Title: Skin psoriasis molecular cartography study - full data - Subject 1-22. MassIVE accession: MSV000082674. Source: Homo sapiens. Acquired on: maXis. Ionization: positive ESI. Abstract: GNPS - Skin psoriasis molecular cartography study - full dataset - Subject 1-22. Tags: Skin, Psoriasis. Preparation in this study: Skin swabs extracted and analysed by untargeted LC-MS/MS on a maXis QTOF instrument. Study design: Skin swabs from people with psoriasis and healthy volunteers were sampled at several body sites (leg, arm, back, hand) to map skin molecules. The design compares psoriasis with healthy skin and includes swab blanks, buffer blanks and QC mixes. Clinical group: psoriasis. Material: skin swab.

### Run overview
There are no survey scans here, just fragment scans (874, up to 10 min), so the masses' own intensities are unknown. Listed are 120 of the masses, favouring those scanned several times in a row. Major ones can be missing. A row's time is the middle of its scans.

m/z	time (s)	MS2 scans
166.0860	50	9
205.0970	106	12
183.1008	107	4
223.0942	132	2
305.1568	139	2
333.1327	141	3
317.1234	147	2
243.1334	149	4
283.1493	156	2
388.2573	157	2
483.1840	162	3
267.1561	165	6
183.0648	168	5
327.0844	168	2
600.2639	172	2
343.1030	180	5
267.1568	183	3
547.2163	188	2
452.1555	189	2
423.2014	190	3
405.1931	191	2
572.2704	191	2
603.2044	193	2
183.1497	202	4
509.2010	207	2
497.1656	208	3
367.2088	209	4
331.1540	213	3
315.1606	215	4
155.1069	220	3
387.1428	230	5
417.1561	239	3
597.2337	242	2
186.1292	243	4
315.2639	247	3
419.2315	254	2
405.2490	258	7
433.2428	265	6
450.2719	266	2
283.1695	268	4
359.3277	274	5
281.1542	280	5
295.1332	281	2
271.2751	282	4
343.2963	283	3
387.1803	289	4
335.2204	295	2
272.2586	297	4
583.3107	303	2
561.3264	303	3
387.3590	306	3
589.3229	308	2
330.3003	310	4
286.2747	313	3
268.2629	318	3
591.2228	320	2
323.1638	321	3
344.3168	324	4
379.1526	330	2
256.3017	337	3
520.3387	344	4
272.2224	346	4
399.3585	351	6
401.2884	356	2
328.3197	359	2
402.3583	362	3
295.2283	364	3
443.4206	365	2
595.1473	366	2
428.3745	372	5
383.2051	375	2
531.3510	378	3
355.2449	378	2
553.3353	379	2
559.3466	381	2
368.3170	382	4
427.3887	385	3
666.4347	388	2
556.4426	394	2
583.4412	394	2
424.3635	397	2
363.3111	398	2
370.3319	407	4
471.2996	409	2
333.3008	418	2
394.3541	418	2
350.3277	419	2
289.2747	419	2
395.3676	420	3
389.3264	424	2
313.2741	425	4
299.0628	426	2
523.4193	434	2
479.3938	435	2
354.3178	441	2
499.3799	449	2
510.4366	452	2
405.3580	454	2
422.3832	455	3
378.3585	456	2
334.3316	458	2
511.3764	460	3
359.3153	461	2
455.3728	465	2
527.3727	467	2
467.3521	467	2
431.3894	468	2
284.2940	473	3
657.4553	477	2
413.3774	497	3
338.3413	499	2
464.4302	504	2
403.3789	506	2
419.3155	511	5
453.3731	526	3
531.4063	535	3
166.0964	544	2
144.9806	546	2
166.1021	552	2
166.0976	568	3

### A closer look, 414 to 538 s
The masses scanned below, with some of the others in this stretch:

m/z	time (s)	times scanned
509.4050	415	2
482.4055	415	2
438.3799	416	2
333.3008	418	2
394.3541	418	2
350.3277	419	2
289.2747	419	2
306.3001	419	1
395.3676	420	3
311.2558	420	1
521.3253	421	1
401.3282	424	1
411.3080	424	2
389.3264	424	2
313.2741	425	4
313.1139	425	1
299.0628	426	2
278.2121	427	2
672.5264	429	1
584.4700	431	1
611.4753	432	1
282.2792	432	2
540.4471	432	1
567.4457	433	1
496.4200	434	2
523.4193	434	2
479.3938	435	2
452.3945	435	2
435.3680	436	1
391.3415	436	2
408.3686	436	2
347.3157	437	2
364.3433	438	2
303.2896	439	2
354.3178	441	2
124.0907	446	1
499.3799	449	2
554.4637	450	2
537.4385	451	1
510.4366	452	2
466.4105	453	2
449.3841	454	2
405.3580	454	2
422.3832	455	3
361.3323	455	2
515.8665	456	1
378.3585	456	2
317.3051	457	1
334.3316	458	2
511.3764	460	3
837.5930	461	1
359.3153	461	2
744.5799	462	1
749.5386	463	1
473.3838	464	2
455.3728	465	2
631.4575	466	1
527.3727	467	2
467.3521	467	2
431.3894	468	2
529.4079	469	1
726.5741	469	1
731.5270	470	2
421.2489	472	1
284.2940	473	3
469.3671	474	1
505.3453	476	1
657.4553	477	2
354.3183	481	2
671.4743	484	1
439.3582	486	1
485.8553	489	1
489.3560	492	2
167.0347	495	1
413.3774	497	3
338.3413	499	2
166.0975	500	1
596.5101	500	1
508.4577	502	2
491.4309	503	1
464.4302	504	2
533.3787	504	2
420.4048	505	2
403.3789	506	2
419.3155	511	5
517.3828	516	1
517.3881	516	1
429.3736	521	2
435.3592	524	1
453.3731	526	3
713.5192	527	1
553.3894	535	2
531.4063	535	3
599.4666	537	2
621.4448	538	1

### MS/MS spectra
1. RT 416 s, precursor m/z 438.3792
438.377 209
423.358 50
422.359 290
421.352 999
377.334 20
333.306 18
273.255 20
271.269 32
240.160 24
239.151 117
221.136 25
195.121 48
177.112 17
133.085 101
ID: Ion C23H52NO6+, likely [M+NH4]+ of C23H48O6; structure open. Likely class: Organooxygen compounds.
Peak assignments:
  438.377: precursor
  421.352: C23H49O6+ (loss of NH3)
  195.121: C8H19O5+
Possible structures for C23H48O6 [M+NH4]+ (probability):
  2-[2-[2-[2-(2-tridecoxyethoxy)ethoxy]ethoxy]ethoxy]ethanol, CCCCCCCCCCCCCOCCOCCOCCOCCOCCO (37%)
  CCCCCCCCCCC(C)COCCOCCOCCOCCOCCO (in silico) (3%)
  none of these (60%)

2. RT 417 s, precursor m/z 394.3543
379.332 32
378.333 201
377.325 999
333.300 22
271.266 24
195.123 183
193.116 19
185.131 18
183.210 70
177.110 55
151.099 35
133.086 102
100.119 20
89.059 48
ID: Ion C21H48NO5+, likely [M+NH4]+ of C21H44O5; structure open. Likely class: Organooxygen compounds.
Peak assignments:
  377.325: C21H45O5+ (loss of NH3)
  195.123: C8H19O5+
  183.210: C13H27+
Possible structures for C21H44O5 [M+NH4]+ (probability):
  2-[2-[2-(2-tridecoxyethoxy)ethoxy]ethoxy]ethanol, CCCCCCCCCCCCCOCCOCCOCCOCCO (24%)
  2-[2-[2-[2-(11-methyldodecoxy)ethoxy]ethoxy]ethoxy]ethanol, CC(C)CCCCCCCCCCOCCOCCOCCOCCO (10%)
  CCCCCCCCCC(C)CCOCCOCCOCCOCCO (in silico) (3%)
  none of these (63%)

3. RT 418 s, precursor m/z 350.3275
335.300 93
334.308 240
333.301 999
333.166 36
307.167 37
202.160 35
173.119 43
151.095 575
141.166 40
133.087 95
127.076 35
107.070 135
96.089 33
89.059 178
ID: Tentatively 2-[2-(2-tridecoxyethoxy)ethoxy]ethanol, CCCCCCCCCCCCCOCCOCCOCCO or a related isomer (C19H40O4, [M+NH4]+). This scan alone may not settle the call.
Peak assignments:
  333.301: C19H41O4+ (loss of NH3)
  151.095: C6H15O4+
  107.070: C4H11O3+

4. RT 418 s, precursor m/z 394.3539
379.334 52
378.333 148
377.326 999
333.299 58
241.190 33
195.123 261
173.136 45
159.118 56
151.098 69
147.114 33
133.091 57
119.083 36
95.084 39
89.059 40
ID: Ion C21H48NO5+, likely [M+NH4]+ of C21H44O5; structure open. Likely class: Organooxygen compounds. This scan alone may not settle the call.
Peak assignments:
  377.326: C21H45O5+ (loss of NH3)
  333.299: C19H41O4+ (loss of C2H7NO)
  195.123: C8H19O5+
  151.098: C6H15O4+
Possible structures for C21H44O5 [M+NH4]+ (probability):
  2-[2-[2-(2-tridecoxyethoxy)ethoxy]ethoxy]ethanol, CCCCCCCCCCCCCOCCOCCOCCOCCO (21%)
  2-[2-[2-[2-(11-methyldodecoxy)ethoxy]ethoxy]ethoxy]ethanol, CC(C)CCCCCCCCCCOCCOCCOCCOCCO (9%)
  CCCCCCCCCC(C)CCOCCOCCOCCOCCO (in silico) (3%)
  none of these (67%)

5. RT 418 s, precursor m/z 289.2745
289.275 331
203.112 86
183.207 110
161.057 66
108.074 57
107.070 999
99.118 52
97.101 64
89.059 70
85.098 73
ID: Ion C17H37O3+, likely [M+H]+ of C17H36O3; structure open.
Peak assignments:
  289.275: precursor
  107.070: C4H11O3+
  99.118: C7H15+
  97.101: C7H13+
Possible structures for C17H36O3 [M+H]+ (probability):
  2-(2-tridecoxyethoxy)ethanol, CCCCCCCCCCCCCOCCOCCO (13%)
  2-[2-(11-methyldodecoxy)ethoxy]ethanol, CC(C)CCCCCCCCCCOCCOCCO (6%)
  none of these (81%)

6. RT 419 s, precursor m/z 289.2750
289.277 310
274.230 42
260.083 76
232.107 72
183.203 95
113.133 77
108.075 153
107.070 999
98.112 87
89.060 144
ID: Ion formula C17H37O3+; adduct and structure open. This scan alone may not settle the call.
Peak assignments:
  289.277: precursor
  113.133: C8H17+
  107.070: C4H11O3+
Possible structures for C17H36O3 [M+H]+ (probability):
  2-(2-tridecan-5-yloxyethoxy)ethanol, CCCCCCCCC(CCCC)OCCOCCO (8%)
  2-(2-tridecan-3-yloxyethoxy)ethanol, CCCCCCCCCCC(CC)OCCOCCO (4%)
  2-(2-tridecan-6-yloxyethoxy)ethanol, CCCCCCCC(CCCCC)OCCOCCO (4%)
  2-(2-tridecoxyethoxy)ethanol, CCCCCCCCCCCCCOCCOCCO (4%)
  none of these (80%)

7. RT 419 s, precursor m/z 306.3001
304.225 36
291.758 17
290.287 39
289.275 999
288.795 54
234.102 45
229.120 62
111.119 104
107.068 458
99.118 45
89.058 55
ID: Comes out with scan 5, and the two masses fit one molecule, C17H36O3, as [M+H]+ there and [M+NH4]+ here. So this ion is probably C17H40NO3+.
Peak assignments:
  289.275: C17H37O3+ (loss of NH3)
  99.118: C7H15+

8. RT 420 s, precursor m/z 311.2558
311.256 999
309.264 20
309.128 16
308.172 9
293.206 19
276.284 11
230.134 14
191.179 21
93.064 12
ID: Appears at about the same time as scan 5, and the two masses fit one molecule, C17H36O3, as [M+H]+ there and [M+Na]+ here. From this scan alone: Best ion formula, uncertain: C19H35O3+. This scan alone may not settle the call.

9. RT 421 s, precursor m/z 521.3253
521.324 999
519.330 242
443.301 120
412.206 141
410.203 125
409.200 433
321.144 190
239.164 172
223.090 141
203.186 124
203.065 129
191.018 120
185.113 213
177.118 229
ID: Unassigned.

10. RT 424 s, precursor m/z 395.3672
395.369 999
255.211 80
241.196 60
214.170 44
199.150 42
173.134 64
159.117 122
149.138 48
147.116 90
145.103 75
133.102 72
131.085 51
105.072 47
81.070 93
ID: Best ion formula, uncertain: C29H47+.
Peak assignments:
  395.369: precursor
  255.211: C19H27+
  241.196: C18H25+
  214.170: C16H22+•
  159.117: C12H15+
  147.116: C11H15+
  133.102: C10H13+
  131.085: C10H11+
  81.070: C6H9+

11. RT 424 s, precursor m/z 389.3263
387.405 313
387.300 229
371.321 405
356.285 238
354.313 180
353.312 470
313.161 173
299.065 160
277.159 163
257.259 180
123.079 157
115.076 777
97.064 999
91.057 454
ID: Best ion formula, uncertain: C22H45O5+.

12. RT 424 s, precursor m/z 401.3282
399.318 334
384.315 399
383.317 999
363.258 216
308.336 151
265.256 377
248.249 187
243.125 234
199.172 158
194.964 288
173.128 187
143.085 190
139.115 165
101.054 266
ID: Best ion formula, uncertain: C23H45O5+. This scan alone may not settle the call. Some main peaks are unassigned, so the spectrum may be mixed.

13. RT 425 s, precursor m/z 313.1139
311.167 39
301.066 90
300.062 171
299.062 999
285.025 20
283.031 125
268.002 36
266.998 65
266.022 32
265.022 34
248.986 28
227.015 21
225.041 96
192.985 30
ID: Reads as siloxane background ion.

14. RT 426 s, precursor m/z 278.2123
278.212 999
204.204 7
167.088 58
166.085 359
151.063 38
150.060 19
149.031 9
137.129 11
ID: [M+H]+ of C17H27NO2: 2-Ethylhexyl 4-(dimethylamino)benzoate, CCCCC(CC)COC(=O)c1ccc(N(C)C)cc1. Likely class: Benzene and substituted derivatives.
Peak assignments:
  278.212: precursor
  166.085: C9H12NO2+ from *OC(=O)c1ccc(N(C)C)cc1
  151.063: C8H9NO2+•
Possible structures for C17H27NO2 [M+H]+ (probability):
  2-Ethylhexyl 4-(dimethylamino)benzoate, CCCCC(CC)COC(=O)c1ccc(N(C)C)cc1 (95%)
  none of these (5%)

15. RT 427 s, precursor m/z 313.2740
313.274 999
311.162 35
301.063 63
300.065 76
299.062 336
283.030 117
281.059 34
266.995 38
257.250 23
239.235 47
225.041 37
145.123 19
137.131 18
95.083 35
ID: Reads as siloxane background ion.

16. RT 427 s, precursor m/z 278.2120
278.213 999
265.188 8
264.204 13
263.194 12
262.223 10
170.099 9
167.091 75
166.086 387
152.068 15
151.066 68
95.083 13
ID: [M+H]+ of C17H27NO2; probably 2-Ethylhexyl 4-(dimethylamino)benzoate, CCCCC(CC)COC(=O)c1ccc(N(C)C)cc1 or a near isomer. Likely class: Benzene and substituted derivatives. This scan alone may not settle the call.
Peak assignments:
  278.213: precursor
  166.086: C9H12NO2+
Possible structures for C17H27NO2 [M+H]+ (probability):
  2-Ethylhexyl 4-(dimethylamino)benzoate, CCCCC(CC)COC(=O)c1ccc(N(C)C)cc1 (43%)
  Terbucarb, CNC(=O)Oc1c(C(C)(C)C)cc(C)cc1C(C)(C)C (25%)
  octyl 4-(dimethylamino)benzoate, CCCCCCCCOC(=O)c1ccc(N(C)C)cc1 (3%)
  none of these (29%)

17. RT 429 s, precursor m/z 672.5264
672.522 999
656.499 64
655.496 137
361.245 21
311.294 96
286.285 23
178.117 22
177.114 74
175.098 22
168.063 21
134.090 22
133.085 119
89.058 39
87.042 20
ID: Best ion formula, uncertain: C34H74NO11+. Likely class: Organooxygen compounds.
Peak assignments:
  672.522: precursor
  655.496: C34H71O11+ (loss of NH3)
  311.294: C20H39O2+
  177.114: C11H15NO+•
  175.098: C11H13NO+•
  133.085: C6H13O3+

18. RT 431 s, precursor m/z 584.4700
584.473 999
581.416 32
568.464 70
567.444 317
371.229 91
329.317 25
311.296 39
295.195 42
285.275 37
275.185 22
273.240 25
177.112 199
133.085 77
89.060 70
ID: Best ion formula, uncertain: C30H66NO9+.
Peak assignments:
  584.473: precursor
  567.444: C30H63O9+ (loss of NH3)
  371.229: C16H35O9+
  311.296: C20H39O2+
  275.185: C14H27O5+
  177.112: C8H17O4+
  133.085: C6H13O3+
  89.060: C4H9O2+
Possible structures for C30H62O9 [M+NH4]+ (probability):
  CCCCCCCCCCCCCCOCCOCCOCCOCCOCCOCCOCCOCCO (38%)
  none of these (62%)

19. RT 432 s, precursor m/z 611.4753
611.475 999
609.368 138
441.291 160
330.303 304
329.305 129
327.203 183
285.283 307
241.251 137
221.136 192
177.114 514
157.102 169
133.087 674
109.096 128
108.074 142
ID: Best ion formula, uncertain: C32H67O10+. This scan alone may not settle the call.

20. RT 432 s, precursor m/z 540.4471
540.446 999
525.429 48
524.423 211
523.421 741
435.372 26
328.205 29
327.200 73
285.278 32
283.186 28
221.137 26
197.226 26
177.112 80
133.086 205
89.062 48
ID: Tentatively CCCCCCCCCCCCCCOCCOCCOCCOCCOCCOCCOCCO or a related isomer (C28H58O8, [M+NH4]+).
Peak assignments:
  540.446: precursor
  523.421: C28H59O8+ (loss of NH3)
  327.200: C14H31O8+
  285.278: C18H37O2+

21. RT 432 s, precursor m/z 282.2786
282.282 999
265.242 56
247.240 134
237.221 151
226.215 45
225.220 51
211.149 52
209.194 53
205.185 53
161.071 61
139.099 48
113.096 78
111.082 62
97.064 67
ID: Precursor loses H2O + NH3 to 247.240, C2H7N to 237.221, C4H8 to 226.215. Tentative formulas, best first: C18H36NO+ 0.46.

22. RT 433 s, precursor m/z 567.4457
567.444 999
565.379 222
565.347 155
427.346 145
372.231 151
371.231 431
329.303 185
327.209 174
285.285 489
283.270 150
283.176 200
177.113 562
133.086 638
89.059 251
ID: Ion C30H63O9+, likely [M+H]+ of C30H62O9; structure open.

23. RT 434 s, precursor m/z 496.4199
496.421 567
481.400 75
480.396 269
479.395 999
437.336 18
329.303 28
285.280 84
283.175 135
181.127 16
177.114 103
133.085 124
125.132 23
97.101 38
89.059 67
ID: Tentatively 3,6,9,12,15,18-Hexaoxadotriacontan-1-ol, CCCCCCCCCCCCCCOCCOCCOCCOCCOCCOCCO or a related isomer (C26H54O7, [M+NH4]+). Likely class: Organooxygen compounds.
Peak assignments:
  496.421: precursor
  479.395: C26H55O7+ (loss of NH3)
  283.175: C12H27O7+

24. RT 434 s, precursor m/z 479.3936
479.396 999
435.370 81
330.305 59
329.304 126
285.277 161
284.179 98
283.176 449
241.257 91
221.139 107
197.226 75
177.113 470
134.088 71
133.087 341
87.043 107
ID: Appears at about the same time as scan 23, and the two masses fit one molecule, C26H54O7, as [M+NH4]+ there and [M+H]+ here. That would make the ion C26H55O7+.
Peak assignments:
  479.396: precursor
  435.370: C24H51O6+ (loss of C2H4O)
  329.304: C20H41O3+
  285.277: C18H37O2+
  283.176: C12H27O7+
  197.226: C14H29+
Possible structures for C26H54O7 [M+H]+ (probability):
  3,6,9,12,15,18-Hexaoxadotriacontan-1-ol, CCCCCCCCCCCCCCOCCOCCOCCOCCOCCOCCO (47%)
  none of these (53%)

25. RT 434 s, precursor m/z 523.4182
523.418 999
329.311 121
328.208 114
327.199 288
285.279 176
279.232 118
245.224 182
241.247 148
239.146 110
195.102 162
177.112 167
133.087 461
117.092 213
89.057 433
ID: Appears at about the same time as scan 20, and together they fit one molecule, C28H58O8, as [M+NH4]+ there and [M+H]+ here. So this ion is probably C28H59O8+.

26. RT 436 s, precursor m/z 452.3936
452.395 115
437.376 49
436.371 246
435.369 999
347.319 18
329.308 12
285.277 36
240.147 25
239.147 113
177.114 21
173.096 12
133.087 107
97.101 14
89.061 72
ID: Tentatively CCCCCCCCCCCCCCOCCOCCOCCOCCOCCO or a related isomer (C24H50O6, [M+NH4]+). Likely class: Organooxygen compounds.
Peak assignments:
  452.395: precursor
  435.369: C24H51O6+ (loss of NH3)
  239.147: C10H23O6+

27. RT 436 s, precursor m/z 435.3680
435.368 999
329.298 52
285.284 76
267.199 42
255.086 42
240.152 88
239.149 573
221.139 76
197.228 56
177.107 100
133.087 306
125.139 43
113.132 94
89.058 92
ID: Appears at about the same time as scan 26, and together they fit one molecule, C24H50O6, as [M+NH4]+ there and [M+H]+ here. So this ion is probably C24H51O6+.
Peak assignments:
  435.368: precursor
  239.149: C10H23O6+
  113.132: C8H17+
Possible structures for C24H50O6 [M+H]+ (probability):
  CCCCCCCCCCCCCCOCCOCCOCCOCCOCCO (44%)
  CCCCCCCOCCOCCOCCOCCOCCOCCCCCCC (5%)
  CCCCCCCCOCCOCCOCCOCCOCCOCCCCCC (4%)
  none of these (47%)

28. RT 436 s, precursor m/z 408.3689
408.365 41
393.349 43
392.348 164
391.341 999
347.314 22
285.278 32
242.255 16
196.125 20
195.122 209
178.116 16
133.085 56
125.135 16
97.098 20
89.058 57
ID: Tentatively 2-[2-[2-(2-tetradecoxyethoxy)ethoxy]ethoxy]ethanol, CCCCCCCCCCCCCCOCCOCCOCCOCCO or a related isomer (C22H46O5, [M+NH4]+). Likely class: Organooxygen compounds.
Peak assignments:
  408.365: precursor
  391.341: C22H47O5+ (loss of NH3)
  195.122: C8H19O5+

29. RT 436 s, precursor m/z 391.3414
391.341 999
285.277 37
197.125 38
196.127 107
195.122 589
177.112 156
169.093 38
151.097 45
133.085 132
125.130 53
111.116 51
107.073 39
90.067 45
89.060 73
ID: Comes out with scan 28, and the two masses fit one molecule, C22H46O5, as [M+NH4]+ there and [M+H]+ here. Tentatively 2-[2-[2-(2-tetradecoxyethoxy)ethoxy]ethoxy]ethanol, CCCCCCCCCCCCCCOCCOCCOCCOCCO or a related isomer (C22H46O5, [M+H]+). Likely class: Organooxygen compounds.
Peak assignments:
  391.341: precursor
  285.277: C18H37O2+
  195.122: C8H19O5+
  151.097: C6H15O4+
  111.116: C8H15+

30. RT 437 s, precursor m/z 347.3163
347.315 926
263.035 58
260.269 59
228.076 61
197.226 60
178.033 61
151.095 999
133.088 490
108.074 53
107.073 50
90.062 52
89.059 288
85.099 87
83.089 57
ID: Tentatively 2-[2-(2-tetradecoxyethoxy)ethoxy]ethanol, CCCCCCCCCCCCCCOCCOCCOCCO or a related isomer (C20H42O4, [M+H]+). Likely class: Organooxygen compounds. This scan alone may not settle the call.
Peak assignments:
  347.315: precursor
  197.226: C14H29+
  151.095: C6H15O4+

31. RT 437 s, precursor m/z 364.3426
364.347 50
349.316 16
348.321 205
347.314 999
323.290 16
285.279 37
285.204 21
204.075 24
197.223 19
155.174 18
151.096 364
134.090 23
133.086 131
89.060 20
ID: Elutes with scan 30, and the two masses fit one molecule, C20H42O4, as [M+H]+ there and [M+NH4]+ here. So this ion is probably C20H46NO4+.
Peak assignments:
  347.314: C20H43O4+ (loss of NH3)
  151.096: C6H15O4+
Possible structures for C20H42O4 [M+NH4]+ (probability):
  2-[2-(2-tetradecoxyethoxy)ethoxy]ethanol, CCCCCCCCCCCCCCOCCOCCOCCO (47%)
  none of these (53%)

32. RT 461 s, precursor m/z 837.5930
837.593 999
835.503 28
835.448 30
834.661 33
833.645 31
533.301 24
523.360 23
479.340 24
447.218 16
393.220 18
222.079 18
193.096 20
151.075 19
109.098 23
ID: Best ion formula, uncertain: C42H86NaO14+. Another ion of the same compound would help confirm this.

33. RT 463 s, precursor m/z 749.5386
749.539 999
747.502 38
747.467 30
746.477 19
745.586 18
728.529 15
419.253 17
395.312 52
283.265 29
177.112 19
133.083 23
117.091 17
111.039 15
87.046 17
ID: Best ion formula, uncertain: C38H78NaO12+. Another ion of the same compound would help confirm this.

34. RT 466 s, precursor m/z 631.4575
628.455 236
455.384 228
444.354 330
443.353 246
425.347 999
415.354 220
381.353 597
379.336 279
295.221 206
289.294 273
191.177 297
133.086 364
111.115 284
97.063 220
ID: Not annotated.

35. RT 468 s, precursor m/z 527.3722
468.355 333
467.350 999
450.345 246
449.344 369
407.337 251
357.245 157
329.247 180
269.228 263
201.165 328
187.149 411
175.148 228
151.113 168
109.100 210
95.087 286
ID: Ion formula C33H51O5+; adduct and structure open.
Peak assignments:
  467.350: C31H47O3+ (loss of C2H4O2)
  450.345: C31H46O2+•
  449.344: C31H45O2+ (loss of C2H6O3)
  329.247: C22H33O2+
  269.228: C20H29+
  201.165: C15H21+
  187.149: C14H19+
  175.148: C13H19+
  151.113: C10H15O+
Possible structures for C33H50O5 [M+H]+ (probability):
  COC(=O)C12CCC3(C)C(=CCC4C5(C)CCC(=O)C(C)(C)C5CCC43C)C1CC(C)(C)C(OC(C)=O)C2 (6%)
  COC(=O)C12CCC(C)=C(C=CC34OC3(C)CCC3C(C)(C)C(OC(C)=O)CCC34C)C1CC(C)(C)CC2 (5%)
  none of these (89%)

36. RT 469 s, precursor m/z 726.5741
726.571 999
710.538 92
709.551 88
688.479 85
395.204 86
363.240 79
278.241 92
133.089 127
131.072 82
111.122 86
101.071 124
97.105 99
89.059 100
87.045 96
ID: Best ion formula, uncertain: C38H80NO11+. This scan alone may not settle the call.

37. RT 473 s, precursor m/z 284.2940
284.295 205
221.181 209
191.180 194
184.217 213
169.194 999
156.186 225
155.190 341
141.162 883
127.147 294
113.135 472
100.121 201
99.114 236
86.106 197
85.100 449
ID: Ion formula C18H38NO+; adduct and structure open.
Peak assignments:
  284.295: precursor
  169.194: C12H25+
  141.162: C10H21+
  85.100: C6H13+

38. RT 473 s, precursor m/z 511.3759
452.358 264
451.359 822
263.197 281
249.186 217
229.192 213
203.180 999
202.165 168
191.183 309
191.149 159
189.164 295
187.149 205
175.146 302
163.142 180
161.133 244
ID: Ion formula C33H51O4+; adduct and structure open.
Peak assignments:
  451.359: C31H47O2+ (loss of C2H4O2)
  249.186: C16H25O2+
  203.180: C15H23+
  189.164: C14H21+
  187.149: C14H19+
  161.133: C12H17+

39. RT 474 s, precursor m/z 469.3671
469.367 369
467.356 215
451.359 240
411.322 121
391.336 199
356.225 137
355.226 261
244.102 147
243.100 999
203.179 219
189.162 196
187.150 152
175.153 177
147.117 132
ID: Ion formula C31H49O3+; adduct and structure open. Likely class: Prenol lipids.
Peak assignments:
  469.367: precursor
  451.359: C31H47O2+ (loss of H2O)
  391.336: C29H43+ (loss of C2H6O3)
  355.226: C23H31O3+
  243.100: C15H15O3+
  203.179: C15H23+
  189.162: C14H21+
  147.117: C11H15+
Possible structures (probability):
  COC(=O)C1(C)CC(O)C2(C)CCC3(C)C(=CCC4C5(C)CCC(O)C(C)(C)C5CCC43C)C2C1 as [M+H-H2O]+ (5%)
  COC(=O)C12CCC(C)(C)CC1C1=CCC3C4(C)CC5OC5C(C)(C)C4CCC3(C)C1(C)CC2 as [M+H]+ (4%)
  COC(=O)C12CCC(C)(C)CC1C1=CCC3C4(C)CC=CC(C)(C)C4CCC3(C)C1(C)CC2O as [M+H]+ (3%)
  none of these (88%)

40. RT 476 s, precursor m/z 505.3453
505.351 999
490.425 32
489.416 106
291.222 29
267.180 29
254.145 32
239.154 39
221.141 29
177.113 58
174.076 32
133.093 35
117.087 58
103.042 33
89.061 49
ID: Unassigned.

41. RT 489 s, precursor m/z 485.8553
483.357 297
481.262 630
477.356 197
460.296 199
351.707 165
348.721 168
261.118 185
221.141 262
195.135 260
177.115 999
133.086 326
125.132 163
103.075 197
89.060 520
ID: Small ions: 125.132 C9H17+, 89.060 C4H9O2+. Often a marker: 89.060 (polyethylene glycol unit); isomers are possible.

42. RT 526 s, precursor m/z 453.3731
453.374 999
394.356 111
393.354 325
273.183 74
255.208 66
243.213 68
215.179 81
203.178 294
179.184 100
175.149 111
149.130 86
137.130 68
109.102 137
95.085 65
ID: Ion formula C31H49O2+; adduct and structure open.
Peak assignments:
  453.374: precursor
  393.354: C29H45+ (loss of C2H4O2)
  273.183: C18H25O2+
  215.179: C16H23+
  203.178: C15H23+
  175.149: C13H19+
  109.102: C8H13+
  95.085: C7H11+

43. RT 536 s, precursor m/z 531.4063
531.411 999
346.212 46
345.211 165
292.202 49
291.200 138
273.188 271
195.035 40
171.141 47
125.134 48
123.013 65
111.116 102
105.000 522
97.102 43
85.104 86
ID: Level 3: C30H58O5S | [M+H]+ | CCCCCCCCCCCCOC(=O)CCSCCC(=O)OCCCCCCC(O)CCCCC or isomer Chain isomers are possible. (Organic acids and derivatives / Carboxylic acids and derivatives).
Peak assignments:
  531.411: precursor
  345.211: C18H33O4S+
  291.200: C15H31O3S+
  273.188: C15H29O2S+
  125.134: C9H17+
  111.116: C8H15+
  105.000: C3H5O2S+
  97.102: C7H13+

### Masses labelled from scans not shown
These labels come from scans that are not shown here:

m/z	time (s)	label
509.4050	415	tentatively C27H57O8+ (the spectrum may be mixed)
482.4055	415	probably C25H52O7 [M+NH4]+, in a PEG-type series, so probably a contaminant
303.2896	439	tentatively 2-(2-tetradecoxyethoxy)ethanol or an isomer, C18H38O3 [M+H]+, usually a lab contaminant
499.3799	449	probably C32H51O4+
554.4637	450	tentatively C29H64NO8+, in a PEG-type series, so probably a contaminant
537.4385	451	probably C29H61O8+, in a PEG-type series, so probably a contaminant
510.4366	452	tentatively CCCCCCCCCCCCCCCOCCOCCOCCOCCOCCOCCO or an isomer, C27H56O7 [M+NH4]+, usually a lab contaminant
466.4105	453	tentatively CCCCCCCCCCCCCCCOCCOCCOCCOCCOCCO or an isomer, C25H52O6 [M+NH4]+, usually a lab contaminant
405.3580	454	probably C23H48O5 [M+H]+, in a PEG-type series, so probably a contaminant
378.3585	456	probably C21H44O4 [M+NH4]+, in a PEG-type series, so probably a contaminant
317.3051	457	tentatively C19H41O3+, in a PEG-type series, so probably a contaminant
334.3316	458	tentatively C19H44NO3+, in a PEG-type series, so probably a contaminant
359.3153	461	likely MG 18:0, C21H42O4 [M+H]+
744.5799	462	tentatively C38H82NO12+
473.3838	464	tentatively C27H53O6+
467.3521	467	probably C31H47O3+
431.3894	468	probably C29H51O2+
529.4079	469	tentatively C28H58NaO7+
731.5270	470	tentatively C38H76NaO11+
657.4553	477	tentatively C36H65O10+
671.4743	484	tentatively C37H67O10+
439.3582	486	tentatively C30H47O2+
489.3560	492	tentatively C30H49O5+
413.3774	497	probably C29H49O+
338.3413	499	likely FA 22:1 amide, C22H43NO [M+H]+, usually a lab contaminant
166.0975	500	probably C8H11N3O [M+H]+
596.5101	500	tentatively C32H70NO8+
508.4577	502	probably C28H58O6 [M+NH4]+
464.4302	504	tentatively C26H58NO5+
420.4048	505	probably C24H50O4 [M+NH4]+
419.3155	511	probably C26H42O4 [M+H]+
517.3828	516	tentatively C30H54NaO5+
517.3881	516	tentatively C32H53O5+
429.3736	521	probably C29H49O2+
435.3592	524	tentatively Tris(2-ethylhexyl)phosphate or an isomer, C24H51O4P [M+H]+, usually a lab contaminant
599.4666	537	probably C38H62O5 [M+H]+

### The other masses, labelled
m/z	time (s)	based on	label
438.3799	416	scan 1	probably C23H48O6 [M+NH4]+, in a PEG-type series, so probably a contaminant
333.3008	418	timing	probably [M+H]+ of the molecule that gives 350.3277 (tentatively 2-[2-(2-tridecoxyethoxy)ethoxy]ethanol or an isomer), usually a lab contaminant
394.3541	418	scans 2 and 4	probably C21H44O5 [M+NH4]+, in a PEG-type series, so probably a contaminant
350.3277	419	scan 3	tentatively 2-[2-(2-tridecoxyethoxy)ethoxy]ethanol or an isomer, C19H40O4 [M+NH4]+, usually a lab contaminant
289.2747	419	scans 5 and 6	probably C17H36O3 [M+H]+
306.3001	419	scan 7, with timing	probably [M+NH4]+ of the molecule that gives 289.2747 (C17H36O3)
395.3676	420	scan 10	tentatively C29H47+
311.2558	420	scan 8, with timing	tentatively C19H35O3+, though it may just be [M+Na]+ of the molecule that gives 289.2747 (C17H36O3)
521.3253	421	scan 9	unknown
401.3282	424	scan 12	tentatively C23H45O5+ (the spectrum may be mixed)
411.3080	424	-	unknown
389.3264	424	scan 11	tentatively C22H45O5+
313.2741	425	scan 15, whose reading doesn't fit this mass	unknown
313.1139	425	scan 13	probably a siloxane background ion
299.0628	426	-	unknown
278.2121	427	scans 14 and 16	2-Ethylhexyl 4-(dimethylamino)benzoate, C17H27NO2 [M+H]+
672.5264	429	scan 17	tentatively C34H74NO11+
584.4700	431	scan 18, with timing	probably [M+NH4]+ of the molecule that gives 567.4457 (C30H62O9), in a PEG-type series, so probably a contaminant
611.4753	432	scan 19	tentatively C32H67O10+, in a PEG-type series, so probably a contaminant
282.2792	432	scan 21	unknown
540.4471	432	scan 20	tentatively CCCCCCCCCCCCCCOCCOCCOCCOCCOCCOCCOCCO or an isomer, C28H58O8 [M+NH4]+, usually a lab contaminant
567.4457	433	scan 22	probably C30H62O9 [M+H]+, in a PEG-type series, so probably a contaminant
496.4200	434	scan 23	tentatively 3,6,9,12,15,18-Hexaoxadotriacontan-1-ol or an isomer, C26H54O7 [M+NH4]+, usually a lab contaminant
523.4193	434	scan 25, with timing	probably [M+H]+ of the molecule that gives 540.4471 (tentatively CCCCCCCCCCCCCCOCCOCCOCCOCCOCCOCCOCCO or an isomer), usually a lab contaminant
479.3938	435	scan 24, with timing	probably [M+H]+ of the molecule that gives 496.4200 (tentatively 3,6,9,12,15,18-Hexaoxadotriacontan-1-ol or an isomer), usually a lab contaminant
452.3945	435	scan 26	tentatively CCCCCCCCCCCCCCOCCOCCOCCOCCOCCO or an isomer, C24H50O6 [M+NH4]+, usually a lab contaminant
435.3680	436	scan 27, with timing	probably [M+H]+ of the molecule that gives 452.3945 (tentatively CCCCCCCCCCCCCCOCCOCCOCCOCCOCCO or an isomer), usually a lab contaminant
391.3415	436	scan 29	tentatively 2-[2-[2-(2-tetradecoxyethoxy)ethoxy]ethoxy]ethanol or an isomer, C22H46O5 [M+H]+, usually a lab contaminant
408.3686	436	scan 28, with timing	probably [M+NH4]+ of the molecule that gives 391.3415 (C22H46O5), usually a lab contaminant
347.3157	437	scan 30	tentatively 2-[2-(2-tetradecoxyethoxy)ethoxy]ethanol or an isomer, C20H42O4 [M+H]+, usually a lab contaminant
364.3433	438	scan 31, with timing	probably [M+NH4]+ of the molecule that gives 347.3157 (tentatively 2-[2-(2-tetradecoxyethoxy)ethoxy]ethanol or an isomer), usually a lab contaminant
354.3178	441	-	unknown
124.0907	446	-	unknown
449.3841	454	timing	probably [M+H]+ of the molecule that gives 466.4105 (tentatively CCCCCCCCCCCCCCCOCCOCCOCCOCCOCCO or an isomer), usually a lab contaminant
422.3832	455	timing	probably [M+NH4]+ of the molecule that gives 405.3580 (C23H48O5), in a PEG-type series, so probably a contaminant
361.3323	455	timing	probably [M+H]+ of the molecule that gives 378.3585 (C21H44O4), in a PEG-type series, so probably a contaminant
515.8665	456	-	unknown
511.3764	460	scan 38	C33H51O4+
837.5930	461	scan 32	tentatively C42H86NaO14+
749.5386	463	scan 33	tentatively C38H78NaO12+
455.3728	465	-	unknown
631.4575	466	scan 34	unknown
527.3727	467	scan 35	C33H51O5+
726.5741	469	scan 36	tentatively C38H80NO11+
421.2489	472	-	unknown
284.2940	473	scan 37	C18H38NO+
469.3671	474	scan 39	C31H49O3+
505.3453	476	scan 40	unknown
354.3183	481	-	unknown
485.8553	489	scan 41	unknown
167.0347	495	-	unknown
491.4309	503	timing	probably [M+H]+ of the molecule that gives 508.4577 (C28H58O6)
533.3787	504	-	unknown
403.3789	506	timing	probably [M+H]+ of the molecule that gives 420.4048 (C24H50O4)
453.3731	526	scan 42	C31H49O2+
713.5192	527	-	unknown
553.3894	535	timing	probably [M+Na]+ of the molecule that gives 531.4063 (tentatively CCCCCCCCCCCCOC(=O)CCSCCC(=O)OCCCCCCC(O)CCCCC or an isomer), usually a lab contaminant
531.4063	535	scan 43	tentatively CCCCCCCCCCCCOC(=O)CCSCCC(=O)OCCCCCCC(O)CCCCC or an isomer, C30H58O5S [M+H]+, usually a lab contaminant
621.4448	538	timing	probably [M+Na]+ of the molecule that gives 599.4666 (C38H62O5)

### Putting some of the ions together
- At 419 s, 2 masses probably come from one molecule, tentatively 2-[2-(2-tridecoxyethoxy)ethoxy]ethanol or an isomer (C19H40O4), usually a lab contaminant: 350.3277 [M+NH4]+ and 333.3008 [M+H]+.
- At 419 s, 2 masses probably come from one molecule, C17H36O3: 289.2747 [M+H]+ and 306.3001 [M+NH4]+.
- At 432 s, 2 masses probably come from one molecule, tentatively CCCCCCCCCCCCCCOCCOCCOCCOCCOCCOCCOCCO or an isomer (C28H58O8), usually a lab contaminant: 540.4471 [M+NH4]+ and 523.4193 [M+H]+.
- At 433 s, 2 masses probably come from one molecule, C30H62O9, in a PEG-type series, so probably a contaminant: 567.4457 [M+H]+ and 584.4700 [M+NH4]+.
- At 434 s, 2 masses probably come from one molecule, tentatively 3,6,9,12,15,18-Hexaoxadotriacontan-1-ol or an isomer (C26H54O7), usually a lab contaminant: 496.4200 [M+NH4]+ and 479.3938 [M+H]+.
- At 435 s, 2 masses probably come from one molecule, tentatively CCCCCCCCCCCCCCOCCOCCOCCOCCOCCO or an isomer (C24H50O6), usually a lab contaminant: 452.3945 [M+NH4]+ and 435.3680 [M+H]+.
- At 436 s, 2 masses probably come from one molecule, tentatively 2-[2-[2-(2-tetradecoxyethoxy)ethoxy]ethoxy]ethanol or an isomer (C22H46O5), usually a lab contaminant: 391.3415 [M+H]+ and 408.3686 [M+NH4]+.
- At 437 s, 2 masses probably come from one molecule, tentatively 2-[2-(2-tetradecoxyethoxy)ethoxy]ethanol or an isomer (C20H42O4), usually a lab contaminant: 347.3157 [M+H]+ and 364.3433 [M+NH4]+.
- At 453 s, 2 masses probably come from one molecule, tentatively CCCCCCCCCCCCCCCOCCOCCOCCOCCOCCO or an isomer (C25H52O6), usually a lab contaminant: 466.4105 [M+NH4]+ and 449.3841 [M+H]+.
- At 454 s, 2 masses probably come from one molecule, C23H48O5, in a PEG-type series, so probably a contaminant: 405.3580 [M+H]+ and 422.3832 [M+NH4]+.
- At 456 s, 2 masses probably come from one molecule, C21H44O4, in a PEG-type series, so probably a contaminant: 378.3585 [M+NH4]+ and 361.3323 [M+H]+.
- At 502 s, 2 masses probably come from one molecule, C28H58O6: 508.4577 [M+NH4]+ and 491.4309 [M+H]+.
- At 505 s, 2 masses probably come from one molecule, C24H50O4: 420.4048 [M+NH4]+ and 403.3789 [M+H]+.
- At 535 s, 2 masses probably come from one molecule, tentatively CCCCCCCCCCCCOC(=O)CCSCCC(=O)OCCCCCCC(O)CCCCC or an isomer (C30H58O5S), usually a lab contaminant: 531.4063 [M+H]+ and 553.3894 [M+Na]+.
- At 537 s, 2 masses probably come from one molecule, C38H62O5: 599.4666 [M+H]+ and 621.4448 [M+Na]+.